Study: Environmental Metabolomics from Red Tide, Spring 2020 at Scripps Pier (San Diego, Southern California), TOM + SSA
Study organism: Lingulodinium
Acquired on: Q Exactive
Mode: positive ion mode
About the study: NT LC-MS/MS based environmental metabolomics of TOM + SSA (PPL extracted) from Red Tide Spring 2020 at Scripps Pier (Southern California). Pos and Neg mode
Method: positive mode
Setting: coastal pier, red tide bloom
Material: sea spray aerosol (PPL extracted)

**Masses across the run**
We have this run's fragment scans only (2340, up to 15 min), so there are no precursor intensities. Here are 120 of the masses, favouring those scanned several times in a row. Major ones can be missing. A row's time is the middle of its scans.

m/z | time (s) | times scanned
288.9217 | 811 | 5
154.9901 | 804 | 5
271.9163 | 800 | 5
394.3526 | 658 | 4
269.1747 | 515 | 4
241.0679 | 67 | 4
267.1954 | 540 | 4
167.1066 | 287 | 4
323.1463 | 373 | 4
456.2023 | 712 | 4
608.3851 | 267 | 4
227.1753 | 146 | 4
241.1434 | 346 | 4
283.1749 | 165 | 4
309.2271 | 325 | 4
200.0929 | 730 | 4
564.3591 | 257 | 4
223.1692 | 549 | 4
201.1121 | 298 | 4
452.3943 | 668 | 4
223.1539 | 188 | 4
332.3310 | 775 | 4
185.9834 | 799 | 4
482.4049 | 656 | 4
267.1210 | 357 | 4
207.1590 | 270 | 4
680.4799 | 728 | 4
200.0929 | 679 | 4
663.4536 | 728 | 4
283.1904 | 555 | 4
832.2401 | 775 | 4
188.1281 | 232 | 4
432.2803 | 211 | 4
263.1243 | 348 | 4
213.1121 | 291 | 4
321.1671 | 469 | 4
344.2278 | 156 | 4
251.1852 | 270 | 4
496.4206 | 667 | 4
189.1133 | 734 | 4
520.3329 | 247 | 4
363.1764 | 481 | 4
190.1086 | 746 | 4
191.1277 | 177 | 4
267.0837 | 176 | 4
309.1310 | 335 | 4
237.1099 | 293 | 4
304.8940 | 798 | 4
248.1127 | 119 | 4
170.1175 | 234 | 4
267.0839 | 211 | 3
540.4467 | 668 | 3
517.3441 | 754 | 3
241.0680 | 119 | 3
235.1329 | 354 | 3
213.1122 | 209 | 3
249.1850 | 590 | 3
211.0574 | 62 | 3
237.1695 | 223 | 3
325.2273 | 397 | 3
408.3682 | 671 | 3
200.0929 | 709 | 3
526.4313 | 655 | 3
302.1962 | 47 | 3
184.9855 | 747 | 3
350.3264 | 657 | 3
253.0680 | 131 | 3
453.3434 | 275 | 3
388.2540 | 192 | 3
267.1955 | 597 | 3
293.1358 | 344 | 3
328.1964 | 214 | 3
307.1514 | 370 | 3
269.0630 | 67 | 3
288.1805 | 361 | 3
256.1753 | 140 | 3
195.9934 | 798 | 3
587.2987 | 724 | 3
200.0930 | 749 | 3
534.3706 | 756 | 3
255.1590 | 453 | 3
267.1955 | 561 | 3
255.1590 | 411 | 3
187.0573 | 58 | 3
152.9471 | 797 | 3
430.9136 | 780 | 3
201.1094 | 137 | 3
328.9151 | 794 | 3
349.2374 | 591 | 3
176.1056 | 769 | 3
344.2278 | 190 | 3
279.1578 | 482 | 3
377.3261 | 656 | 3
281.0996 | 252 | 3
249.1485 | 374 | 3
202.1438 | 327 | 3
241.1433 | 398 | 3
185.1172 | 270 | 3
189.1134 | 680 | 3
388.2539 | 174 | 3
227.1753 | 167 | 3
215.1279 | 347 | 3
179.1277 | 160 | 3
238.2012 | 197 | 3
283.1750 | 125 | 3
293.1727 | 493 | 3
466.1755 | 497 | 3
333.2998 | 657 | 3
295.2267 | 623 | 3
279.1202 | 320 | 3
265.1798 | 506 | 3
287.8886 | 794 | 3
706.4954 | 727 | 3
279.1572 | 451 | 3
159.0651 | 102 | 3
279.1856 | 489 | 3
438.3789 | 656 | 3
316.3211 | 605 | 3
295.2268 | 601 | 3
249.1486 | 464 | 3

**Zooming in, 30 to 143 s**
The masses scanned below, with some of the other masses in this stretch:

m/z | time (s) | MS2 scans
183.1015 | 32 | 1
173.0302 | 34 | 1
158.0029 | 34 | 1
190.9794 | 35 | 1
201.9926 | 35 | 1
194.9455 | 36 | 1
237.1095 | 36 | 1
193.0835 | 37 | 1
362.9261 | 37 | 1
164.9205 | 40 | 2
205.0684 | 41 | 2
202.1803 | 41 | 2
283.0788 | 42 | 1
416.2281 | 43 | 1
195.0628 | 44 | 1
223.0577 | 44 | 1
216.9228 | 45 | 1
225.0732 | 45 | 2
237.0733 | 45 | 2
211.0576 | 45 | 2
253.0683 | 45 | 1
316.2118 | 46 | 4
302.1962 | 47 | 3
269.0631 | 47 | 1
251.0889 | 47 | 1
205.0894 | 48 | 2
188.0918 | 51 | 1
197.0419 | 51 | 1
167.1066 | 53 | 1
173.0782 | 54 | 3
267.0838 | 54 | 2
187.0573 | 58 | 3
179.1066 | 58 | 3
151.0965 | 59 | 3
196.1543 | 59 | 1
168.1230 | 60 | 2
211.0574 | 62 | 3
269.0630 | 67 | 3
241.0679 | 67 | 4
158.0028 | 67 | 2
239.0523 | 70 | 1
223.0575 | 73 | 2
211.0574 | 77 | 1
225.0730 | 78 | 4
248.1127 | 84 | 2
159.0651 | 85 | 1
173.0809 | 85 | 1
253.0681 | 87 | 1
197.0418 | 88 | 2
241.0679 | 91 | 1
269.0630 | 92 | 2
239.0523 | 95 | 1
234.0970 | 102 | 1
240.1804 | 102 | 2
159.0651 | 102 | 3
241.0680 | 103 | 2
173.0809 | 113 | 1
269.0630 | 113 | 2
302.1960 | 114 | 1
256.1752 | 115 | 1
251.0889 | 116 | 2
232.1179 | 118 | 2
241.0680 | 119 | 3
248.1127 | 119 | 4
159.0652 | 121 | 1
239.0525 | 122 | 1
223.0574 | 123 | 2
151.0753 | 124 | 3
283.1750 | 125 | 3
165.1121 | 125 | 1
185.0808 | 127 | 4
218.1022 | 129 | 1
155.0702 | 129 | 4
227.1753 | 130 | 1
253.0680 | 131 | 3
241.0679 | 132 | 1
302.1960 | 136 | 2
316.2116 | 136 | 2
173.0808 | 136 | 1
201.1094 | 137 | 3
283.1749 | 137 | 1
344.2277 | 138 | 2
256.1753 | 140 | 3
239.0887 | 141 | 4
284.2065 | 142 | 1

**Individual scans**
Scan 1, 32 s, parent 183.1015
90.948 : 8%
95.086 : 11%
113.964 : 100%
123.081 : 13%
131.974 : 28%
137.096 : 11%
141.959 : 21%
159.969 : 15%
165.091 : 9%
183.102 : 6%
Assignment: Ion formula probably C10H15O3+. Some main peaks are unassigned, so the spectrum may be mixed.

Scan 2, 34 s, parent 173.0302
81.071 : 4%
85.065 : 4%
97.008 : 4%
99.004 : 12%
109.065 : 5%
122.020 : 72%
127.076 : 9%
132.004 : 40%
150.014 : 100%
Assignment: No confident formula. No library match.

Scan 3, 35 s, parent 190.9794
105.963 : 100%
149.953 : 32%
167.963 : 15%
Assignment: Likely inorganic or metal-containing ion.

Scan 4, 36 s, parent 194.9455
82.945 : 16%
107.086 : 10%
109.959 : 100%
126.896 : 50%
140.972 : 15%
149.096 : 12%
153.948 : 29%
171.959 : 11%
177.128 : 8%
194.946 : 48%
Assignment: Likely inorganic or metal-containing ion.

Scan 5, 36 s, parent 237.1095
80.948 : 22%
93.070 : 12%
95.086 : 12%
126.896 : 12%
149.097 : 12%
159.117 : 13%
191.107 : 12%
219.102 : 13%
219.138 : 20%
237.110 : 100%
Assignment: Ion formula probably C11H18NaO4+.
Peaks: 93.070 C7H9+; 95.086 C7H11+; 149.097 C10H13O+; 237.110 C11H18NaO4+ (precursor)

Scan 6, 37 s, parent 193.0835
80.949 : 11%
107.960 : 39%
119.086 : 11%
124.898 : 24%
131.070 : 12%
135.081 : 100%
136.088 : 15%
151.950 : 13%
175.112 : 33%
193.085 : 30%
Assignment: Ion formula probably C9H14NaO3+. The call may need more than this one scan.
Peaks: 119.086 C9H11+; 131.070 C6H11O3+; 136.088 C9H12O+•; 193.085 C9H14NaO3+ (precursor)

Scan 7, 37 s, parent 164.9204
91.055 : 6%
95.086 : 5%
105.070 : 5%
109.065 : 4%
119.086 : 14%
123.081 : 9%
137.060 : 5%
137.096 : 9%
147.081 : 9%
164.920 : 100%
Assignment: No confident formula. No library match.

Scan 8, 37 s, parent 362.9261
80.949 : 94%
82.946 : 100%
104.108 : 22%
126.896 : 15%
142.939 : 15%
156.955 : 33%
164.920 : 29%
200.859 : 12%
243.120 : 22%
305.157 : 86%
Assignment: Likely salt cluster ion. This scan alone may not settle the call.

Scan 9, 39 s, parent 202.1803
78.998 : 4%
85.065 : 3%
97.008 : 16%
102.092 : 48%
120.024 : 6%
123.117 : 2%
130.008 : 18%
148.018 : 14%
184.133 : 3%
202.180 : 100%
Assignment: Composition C11H24NO2+; not identified further.

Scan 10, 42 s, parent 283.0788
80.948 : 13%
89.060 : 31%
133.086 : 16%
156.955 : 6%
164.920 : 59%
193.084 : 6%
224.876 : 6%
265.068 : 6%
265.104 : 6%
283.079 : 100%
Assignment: Likely formula C11H16O7 ([M+Na]+, ion C11H16NaO7+).

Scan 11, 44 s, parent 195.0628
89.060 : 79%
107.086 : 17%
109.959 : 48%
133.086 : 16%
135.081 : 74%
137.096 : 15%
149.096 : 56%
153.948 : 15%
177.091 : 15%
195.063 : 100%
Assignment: Ion formula probably C8H12NaO4+.

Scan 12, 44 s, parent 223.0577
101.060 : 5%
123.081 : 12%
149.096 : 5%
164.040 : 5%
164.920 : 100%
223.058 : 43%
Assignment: Ion formula probably C9H12NaO5+.

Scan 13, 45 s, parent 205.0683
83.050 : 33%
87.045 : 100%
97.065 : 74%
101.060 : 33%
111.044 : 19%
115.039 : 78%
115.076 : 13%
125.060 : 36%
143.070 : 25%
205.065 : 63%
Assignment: Tentative formulas, best first: C6H14NaO6+, score 0.41. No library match.

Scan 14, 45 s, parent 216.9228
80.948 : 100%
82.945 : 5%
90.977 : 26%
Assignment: Reads as salt cluster ion (C2O2ClF3Na3+).

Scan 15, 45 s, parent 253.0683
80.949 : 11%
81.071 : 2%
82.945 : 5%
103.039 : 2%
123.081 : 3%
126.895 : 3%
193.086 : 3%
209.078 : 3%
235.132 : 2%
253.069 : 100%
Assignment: Composition C10H14NaO6+; not identified further. This ion alone may not settle the call.

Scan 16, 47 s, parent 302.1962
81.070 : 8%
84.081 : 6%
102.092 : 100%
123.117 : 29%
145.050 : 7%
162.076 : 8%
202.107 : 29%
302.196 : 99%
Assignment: [M+H]+ of C15H27NO5; a weak lead is CC1(C)CC(OC(=O)CCC(=O)O)CC(C)(C)N1CCO or something close to it.
Peaks: 81.070 C6H9+; 84.081 C5H10N+; 102.092 C5H12NO+; 123.117 C9H15+; 145.050 C6H9O4+; 162.076 C6H12NO4+; 202.107 C9H16NO4+; 302.196 C15H28NO5+ (precursor)

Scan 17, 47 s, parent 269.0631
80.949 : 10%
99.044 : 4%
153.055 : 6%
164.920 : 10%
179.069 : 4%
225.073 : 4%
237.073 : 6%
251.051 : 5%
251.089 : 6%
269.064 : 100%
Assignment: Likely formula C10H14O7 ([M+Na]+, ion C10H14NaO7+).
Peaks: 99.044 C5H7O2+; 153.055 C8H9O3+; 179.069 C8H12NaO3+; 225.073 C9H14NaO5+; 269.064 C10H14NaO7+ (precursor)

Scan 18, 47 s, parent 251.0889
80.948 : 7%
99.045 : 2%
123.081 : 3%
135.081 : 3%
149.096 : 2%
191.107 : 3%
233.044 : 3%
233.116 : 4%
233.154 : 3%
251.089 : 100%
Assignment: By mass alone: 99.045 C5H7O2+. No confident formula. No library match.

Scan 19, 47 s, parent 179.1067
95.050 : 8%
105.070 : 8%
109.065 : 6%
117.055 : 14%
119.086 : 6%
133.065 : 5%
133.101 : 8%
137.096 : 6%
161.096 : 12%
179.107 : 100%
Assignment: Composition C11H15O2+; not identified further.
Peaks: 95.050 C6H7O+; 105.070 C8H9+; 109.065 C7H9O+; 119.086 C9H11+; 133.065 C9H9O+; 161.096 C11H13O+; 179.107 C11H15O2+ (precursor)

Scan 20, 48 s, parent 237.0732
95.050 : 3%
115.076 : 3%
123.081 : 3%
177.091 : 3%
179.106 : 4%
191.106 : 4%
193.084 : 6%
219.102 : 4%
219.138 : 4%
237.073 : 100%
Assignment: Likely formula C10H14O5 ([M+Na]+, ion C10H14NaO5+).
Peaks: 95.050 C6H7O+; 115.076 C6H11O2+; 193.084 C9H14NaO3+; 237.073 C10H14NaO5+ (precursor)

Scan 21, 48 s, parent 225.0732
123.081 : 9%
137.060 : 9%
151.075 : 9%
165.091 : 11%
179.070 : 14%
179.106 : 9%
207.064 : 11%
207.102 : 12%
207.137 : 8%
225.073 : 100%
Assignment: Likely formula C9H14O5 ([M+Na]+, ion C9H14NaO5+). This scan alone may not settle the call.
Peaks: 137.060 C8H9O2+; 151.075 C9H11O2+; 207.064 C9H12NaO4+; 225.073 C9H14NaO5+ (precursor)

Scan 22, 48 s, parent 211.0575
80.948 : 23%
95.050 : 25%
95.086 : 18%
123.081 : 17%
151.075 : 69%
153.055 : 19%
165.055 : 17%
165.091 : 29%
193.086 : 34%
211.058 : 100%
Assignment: By mass alone: 95.050 C6H7O+. No confident formula. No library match.

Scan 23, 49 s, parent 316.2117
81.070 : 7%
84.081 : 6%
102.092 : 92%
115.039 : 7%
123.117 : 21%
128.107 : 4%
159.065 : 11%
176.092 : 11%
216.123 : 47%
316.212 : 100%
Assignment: [M+H]+ of C16H29NO5; best candidate, uncertain: COC(=O)CCC(=O)OCCN1C(C)(C)CC(O)CC1(C)C.
Peaks: 81.070 C6H9+; 84.081 C5H10N+; 102.092 C5H12NO+; 115.039 C5H7O3+; 123.117 C9H15+; 128.107 C7H14NO+; 159.065 C7H11O4+; 176.092 C7H14NO4+; 216.123 C10H18NO4+; 316.212 C16H30NO5+ (precursor)
Candidates for C16H29NO5 [M+H]+, with the chance of each: COC(=O)CCC(=O)OCCN1C(C)(C)CC(O)CC1(C)C 62%; C=C(CC(=O)OC)OOCCN1C(C)(C)CC(O)CC1(C)C 7%; COC(=O)CCC(=O)OCCN1C(C)(C)CCC(O)C1(C)C 5%; none of these 26%

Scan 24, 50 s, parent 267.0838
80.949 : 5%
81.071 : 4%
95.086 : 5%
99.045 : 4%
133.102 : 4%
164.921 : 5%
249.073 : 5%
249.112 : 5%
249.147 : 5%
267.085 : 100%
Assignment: Ion formula probably C11H16NaO6+.
Peaks: 81.071 C6H9+; 95.086 C7H11+; 99.045 C5H7O2+; 267.085 C11H16NaO6+ (precursor)

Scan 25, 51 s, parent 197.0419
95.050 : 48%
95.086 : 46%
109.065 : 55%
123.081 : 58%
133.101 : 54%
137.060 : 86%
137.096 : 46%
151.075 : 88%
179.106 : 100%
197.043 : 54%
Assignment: Ion formula probably C7H10NaO5+. Some main peaks are unassigned, so the spectrum may be mixed.

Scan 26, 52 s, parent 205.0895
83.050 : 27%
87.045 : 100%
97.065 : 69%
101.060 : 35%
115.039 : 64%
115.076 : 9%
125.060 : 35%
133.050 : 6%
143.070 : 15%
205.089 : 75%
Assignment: Tentative formulas, best first: C9H17O3S+, score 0.81. If C9H17O3S+: fragments: 143.070 C7H11O3+, 125.060 C7H9O2+, 115.076 C6H11O2+, 115.039 C5H7O3+, 101.060 C5H9O2+, 97.065 C6H9O+, 87.045 C4H7O2+, 83.050 C5H7O+. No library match.

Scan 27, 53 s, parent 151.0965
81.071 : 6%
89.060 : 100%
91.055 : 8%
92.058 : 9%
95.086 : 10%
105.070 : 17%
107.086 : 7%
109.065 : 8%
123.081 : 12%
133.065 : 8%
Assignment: Likely Triethylene glycol, OCCOCCOCCO (C6H14O4, [M+H]+).
Peaks: 89.060 C4H9O2+ (*CCOCCO)
Candidates for C6H14O4 [M+H]+, with the chance of each: Triethylene glycol, OCCOCCOCCO 79%; none of these 21%

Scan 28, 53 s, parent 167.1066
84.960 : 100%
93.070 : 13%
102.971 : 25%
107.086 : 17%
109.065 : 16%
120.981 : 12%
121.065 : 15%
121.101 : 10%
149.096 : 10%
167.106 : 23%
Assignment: Likely formula C10H14O2 ([M+H]+, ion C10H15O2+). Some main peaks are unassigned, so the spectrum may be mixed.

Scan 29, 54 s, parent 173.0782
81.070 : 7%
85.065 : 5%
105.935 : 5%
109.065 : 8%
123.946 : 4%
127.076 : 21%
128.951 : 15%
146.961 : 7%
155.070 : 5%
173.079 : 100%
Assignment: Elutes with scan 27, and the two masses fit one molecule, C6H14O4, as [M+H]+ there and [M+Na]+ here. So this ion is probably C6H14NaO4+.

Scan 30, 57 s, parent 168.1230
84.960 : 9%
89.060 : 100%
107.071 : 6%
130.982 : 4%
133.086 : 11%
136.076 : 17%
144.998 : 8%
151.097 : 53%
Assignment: Appears at about the same time as scan 27, and together they fit one molecule, C6H14O4, as [M+H]+ there and [M+NH4]+ here. Likely Triethylene glycol, OCCOCCOCCO (C6H14O4, [M+NH4]+). Likely class: Organooxygen compounds.
Peaks: 89.060 C4H9O2+ (*CCOCCO); 107.071 C4H11O3+ (*OCCOCCO); 151.097 C6H15O4+
Candidates for C6H14O4 [M+NH4]+, with the chance of each: Triethylene glycol, OCCOCCOCCO 79%; none of these 21%

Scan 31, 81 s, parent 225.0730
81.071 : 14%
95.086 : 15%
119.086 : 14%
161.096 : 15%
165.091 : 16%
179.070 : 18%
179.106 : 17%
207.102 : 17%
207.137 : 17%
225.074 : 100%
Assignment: Likely formula C9H14O5 ([M+Na]+, ion C9H14NaO5+). This scan alone may not settle the call.
Peaks: 81.071 C6H9+; 95.086 C7H11+; 225.074 C9H14NaO5+ (precursor)

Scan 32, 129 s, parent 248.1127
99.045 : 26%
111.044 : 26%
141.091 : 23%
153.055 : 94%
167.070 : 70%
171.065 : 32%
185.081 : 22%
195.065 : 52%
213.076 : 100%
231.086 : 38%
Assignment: Likely formula C10H14O6 ([M+NH4]+, ion C10H18NO6+).
Peaks: 99.045 C5H7O2+; 111.044 C6H7O2+; 141.091 C8H13O2+; 153.055 C8H9O3+; 167.070 C9H11O3+; 171.065 C8H11O4+; 185.081 C9H13O4+; 195.065 C10H11O4+; 213.076 C10H13O5+; 231.086 C10H15O6+

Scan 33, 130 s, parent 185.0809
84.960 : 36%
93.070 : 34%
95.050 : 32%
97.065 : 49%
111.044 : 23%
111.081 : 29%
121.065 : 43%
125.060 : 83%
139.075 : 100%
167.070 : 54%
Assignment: Composition C9H13O4+; not identified further.
Peaks: 93.070 C7H9+; 95.050 C6H7O+; 97.065 C6H9O+; 111.044 C6H7O2+; 111.081 C7H11O+; 121.065 C8H9O+; 125.060 C7H9O2+; 139.075 C8H11O2+; 167.070 C9H11O3+

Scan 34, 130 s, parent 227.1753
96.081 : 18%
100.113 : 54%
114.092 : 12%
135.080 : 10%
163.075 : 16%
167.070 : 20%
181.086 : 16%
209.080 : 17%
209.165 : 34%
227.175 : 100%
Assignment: Composition C12H23N2O2+; not identified further.
Peaks: 96.081 C6H10N+; 100.113 C6H14N+; 114.092 C6H12NO+; 209.165 C12H21N2O+; 227.175 C12H23N2O2+ (precursor)

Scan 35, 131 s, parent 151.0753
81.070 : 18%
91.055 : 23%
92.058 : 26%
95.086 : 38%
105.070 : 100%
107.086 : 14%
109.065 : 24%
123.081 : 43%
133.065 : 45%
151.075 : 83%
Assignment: Composition C9H11O2+; not identified further.
Peaks: 81.070 C6H9+; 91.055 C7H7+; 95.086 C7H11+; 105.070 C8H9+; 107.086 C8H11+; 109.065 C7H9O+; 133.065 C9H9O+; 151.075 C9H11O2+ (precursor)

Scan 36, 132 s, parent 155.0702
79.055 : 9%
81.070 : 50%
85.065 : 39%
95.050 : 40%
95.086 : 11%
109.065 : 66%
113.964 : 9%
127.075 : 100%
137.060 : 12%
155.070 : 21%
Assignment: Level 3: related to the [M+H]+ ion of 4-hydroxyphenylacetic acid, O=C(O)Cc1ccc(O)cc1, with +H2 (+2.0157 Da). That gives C8H10O3 ([M+H]+). The link is tentative.
Peaks: 79.055 C6H7+; 81.070 C6H9+; 85.065 C5H9O+; 95.050 C6H7O+; 109.065 C7H9O+; 127.075 C7H11O2+; 155.070 C8H11O3+ (precursor)

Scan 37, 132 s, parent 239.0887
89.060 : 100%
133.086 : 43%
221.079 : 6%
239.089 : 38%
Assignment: Likely formula C10H16O5 ([M+Na]+, ion C10H16NaO5+).
Peaks: 89.060 C4H9O2+; 221.079 C10H14NaO4+; 239.089 C10H16NaO5+ (precursor)

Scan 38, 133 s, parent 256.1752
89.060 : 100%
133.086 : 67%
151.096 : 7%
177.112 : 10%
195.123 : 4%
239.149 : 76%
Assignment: [M+NH4]+ of C10H22O6: pentaethylene glycol, OCCOCCOCCOCCOCCO.
Peaks: 89.060 C4H9O2+ (*CCOCCO); 151.096 C6H15O4+ (*OCCOCCOCCO); 177.112 C8H17O4+ (*CCOCCOCCOCCO); 195.123 C8H19O5+ (*OCCOCCOCCOCCO); 239.149 C10H23O6+
Candidates for C10H22O6 [M+NH4]+, with the chance of each: pentaethylene glycol, OCCOCCOCCOCCOCCO 91%; none of these 9%

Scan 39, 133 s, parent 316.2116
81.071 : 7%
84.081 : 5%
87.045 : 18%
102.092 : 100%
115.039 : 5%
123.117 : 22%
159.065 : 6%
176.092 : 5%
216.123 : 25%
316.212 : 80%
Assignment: Likely formula C16H29NO5 ([M+H]+, ion C16H30NO5+).
Peaks: 81.071 C6H9+; 84.081 C5H10N+; 87.045 C4H7O2+; 102.092 C5H12NO+; 115.039 C5H7O3+; 123.117 C9H15+; 159.065 C7H11O4+; 176.092 C7H14NO4+; 216.123 C10H18NO4+; 316.212 C16H30NO5+ (precursor)
Candidates for C16H29NO5 [M+H]+, with the chance of each: COC(=O)CCC(=O)OCCN1C(C)(C)CC(O)CC1(C)C 49%; C=C(CC(=O)OC)OOCCN1C(C)(C)CC(O)CC1(C)C 6%; COC(=O)CCC(=O)OCCN1C(C)(C)CCC(O)C1(C)C 3%; none of these 42%

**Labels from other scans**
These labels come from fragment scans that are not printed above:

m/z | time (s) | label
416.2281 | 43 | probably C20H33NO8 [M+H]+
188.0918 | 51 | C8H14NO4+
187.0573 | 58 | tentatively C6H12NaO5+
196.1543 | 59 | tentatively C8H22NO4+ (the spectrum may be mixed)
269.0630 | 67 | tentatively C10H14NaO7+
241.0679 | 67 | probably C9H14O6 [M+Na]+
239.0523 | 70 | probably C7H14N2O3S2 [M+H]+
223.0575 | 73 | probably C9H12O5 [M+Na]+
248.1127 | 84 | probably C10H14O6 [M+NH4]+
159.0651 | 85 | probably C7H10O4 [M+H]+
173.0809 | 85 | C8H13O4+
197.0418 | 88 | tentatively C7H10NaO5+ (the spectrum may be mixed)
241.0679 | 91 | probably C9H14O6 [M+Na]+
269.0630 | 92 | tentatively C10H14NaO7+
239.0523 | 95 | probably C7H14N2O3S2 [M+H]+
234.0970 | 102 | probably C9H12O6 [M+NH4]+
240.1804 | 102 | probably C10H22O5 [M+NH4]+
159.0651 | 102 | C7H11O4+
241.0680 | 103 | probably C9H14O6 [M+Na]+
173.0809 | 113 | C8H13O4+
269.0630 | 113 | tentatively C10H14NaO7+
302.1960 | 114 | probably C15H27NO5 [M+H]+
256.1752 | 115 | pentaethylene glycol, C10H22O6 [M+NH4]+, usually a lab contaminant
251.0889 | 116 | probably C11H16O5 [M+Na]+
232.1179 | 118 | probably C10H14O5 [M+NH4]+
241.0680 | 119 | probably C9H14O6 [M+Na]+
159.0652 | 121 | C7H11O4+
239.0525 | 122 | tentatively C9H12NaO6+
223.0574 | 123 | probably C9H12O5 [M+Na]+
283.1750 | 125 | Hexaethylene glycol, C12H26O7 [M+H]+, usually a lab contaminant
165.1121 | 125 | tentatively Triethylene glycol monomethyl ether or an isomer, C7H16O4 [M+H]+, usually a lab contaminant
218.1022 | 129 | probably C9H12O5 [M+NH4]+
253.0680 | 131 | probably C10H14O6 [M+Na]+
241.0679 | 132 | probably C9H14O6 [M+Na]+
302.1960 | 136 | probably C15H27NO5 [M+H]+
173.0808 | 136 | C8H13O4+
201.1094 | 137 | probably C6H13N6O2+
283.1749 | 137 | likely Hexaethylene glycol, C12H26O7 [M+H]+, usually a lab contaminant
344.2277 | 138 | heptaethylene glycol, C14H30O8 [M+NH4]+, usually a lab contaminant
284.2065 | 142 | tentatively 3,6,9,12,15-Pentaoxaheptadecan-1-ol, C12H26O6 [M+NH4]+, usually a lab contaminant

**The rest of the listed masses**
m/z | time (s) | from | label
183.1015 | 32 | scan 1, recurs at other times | tentatively C10H15O3+ (the spectrum may be mixed) (perhaps background, or a peak's tail)
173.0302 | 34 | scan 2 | not assigned
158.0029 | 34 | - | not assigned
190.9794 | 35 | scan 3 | probably an inorganic or metal-containing ion
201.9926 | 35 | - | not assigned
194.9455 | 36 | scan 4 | probably an inorganic or metal-containing ion
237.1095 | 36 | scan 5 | tentatively C11H18NaO4+
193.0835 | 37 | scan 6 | tentatively C9H14NaO3+
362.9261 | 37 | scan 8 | probably a salt cluster ion
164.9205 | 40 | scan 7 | not assigned
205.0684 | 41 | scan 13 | not assigned
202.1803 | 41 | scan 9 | probably C11H24NO2+
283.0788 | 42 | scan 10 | probably C11H16O7 [M+Na]+
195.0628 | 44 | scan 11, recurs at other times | tentatively C8H12NaO4+ (perhaps background, or a peak's tail)
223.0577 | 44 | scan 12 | tentatively C9H12NaO5+
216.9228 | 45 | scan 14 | probably a salt cluster ion
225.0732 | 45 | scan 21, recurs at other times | probably C9H14O5 [M+Na]+ (perhaps background, or a peak's tail)
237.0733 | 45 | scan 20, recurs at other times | probably C10H14O5 [M+Na]+ (perhaps background, or a peak's tail)
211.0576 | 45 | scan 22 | not assigned
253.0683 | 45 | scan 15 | probably C10H14NaO6+
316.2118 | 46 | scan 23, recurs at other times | tentatively COC(=O)CCC(=O)OCCN1C(C)(C)CC(O)CC1(C)C, C16H29NO5 [M+H]+, usually a lab contaminant (perhaps background, or a peak's tail)
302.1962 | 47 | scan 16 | tentatively CC1(C)CC(OC(=O)CCC(=O)O)CC(C)(C)N1CCO or an isomer, C15H27NO5 [M+H]+, usually a lab contaminant
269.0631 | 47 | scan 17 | probably C10H14O7 [M+Na]+
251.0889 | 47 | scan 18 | not assigned
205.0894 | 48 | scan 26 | not assigned
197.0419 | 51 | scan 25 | tentatively C7H10NaO5+ (the spectrum may be mixed)
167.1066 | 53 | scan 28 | probably C10H14O2 [M+H]+ (the spectrum may be mixed)
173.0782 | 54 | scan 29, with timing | probably [M+Na]+ of the molecule that gives 151.0965 (likely Triethylene glycol), usually a lab contaminant
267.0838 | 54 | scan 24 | tentatively C11H16NaO6+
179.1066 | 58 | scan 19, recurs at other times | C11H15O2+ (perhaps background, or a peak's tail)
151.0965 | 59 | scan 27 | likely Triethylene glycol, C6H14O4 [M+H]+, usually a lab contaminant
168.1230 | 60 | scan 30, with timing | probably [M+NH4]+ of the molecule that gives 151.0965 (likely Triethylene glycol), usually a lab contaminant
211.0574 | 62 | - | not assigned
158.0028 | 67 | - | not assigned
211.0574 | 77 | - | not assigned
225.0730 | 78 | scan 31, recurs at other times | probably C9H14O5 [M+Na]+ (perhaps background, or a peak's tail)
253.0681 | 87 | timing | probably [M+Na]+ of the molecule that gives 248.1127 (C10H14O6)
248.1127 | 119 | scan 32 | probably C10H14O6 [M+NH4]+
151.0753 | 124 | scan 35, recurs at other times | C9H11O2+ (perhaps background, or a peak's tail)
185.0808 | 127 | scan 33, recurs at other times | C9H13O4+ (perhaps background, or a peak's tail)
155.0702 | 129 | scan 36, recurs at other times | probably C8H10O3 [M+H]+ (perhaps background, or a peak's tail)
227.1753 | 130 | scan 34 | C12H23N2O2+
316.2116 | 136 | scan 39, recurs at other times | probably C16H29NO5 [M+H]+ (perhaps background, or a peak's tail)
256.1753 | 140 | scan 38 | pentaethylene glycol, C10H22O6 [M+NH4]+, usually a lab contaminant
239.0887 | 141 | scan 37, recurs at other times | probably C10H16O5 [M+Na]+ (perhaps background, or a peak's tail)

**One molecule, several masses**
- At 59 s, 3 masses probably come from one molecule, likely Triethylene glycol (C6H14O4), usually a lab contaminant: 151.0965 [M+H]+, 173.0782 [M+Na]+ and 168.1230 [M+NH4]+.
- At 84 s, 2 masses probably come from one molecule, C10H14O6: 248.1127 [M+NH4]+ and 253.0681 [M+Na]+.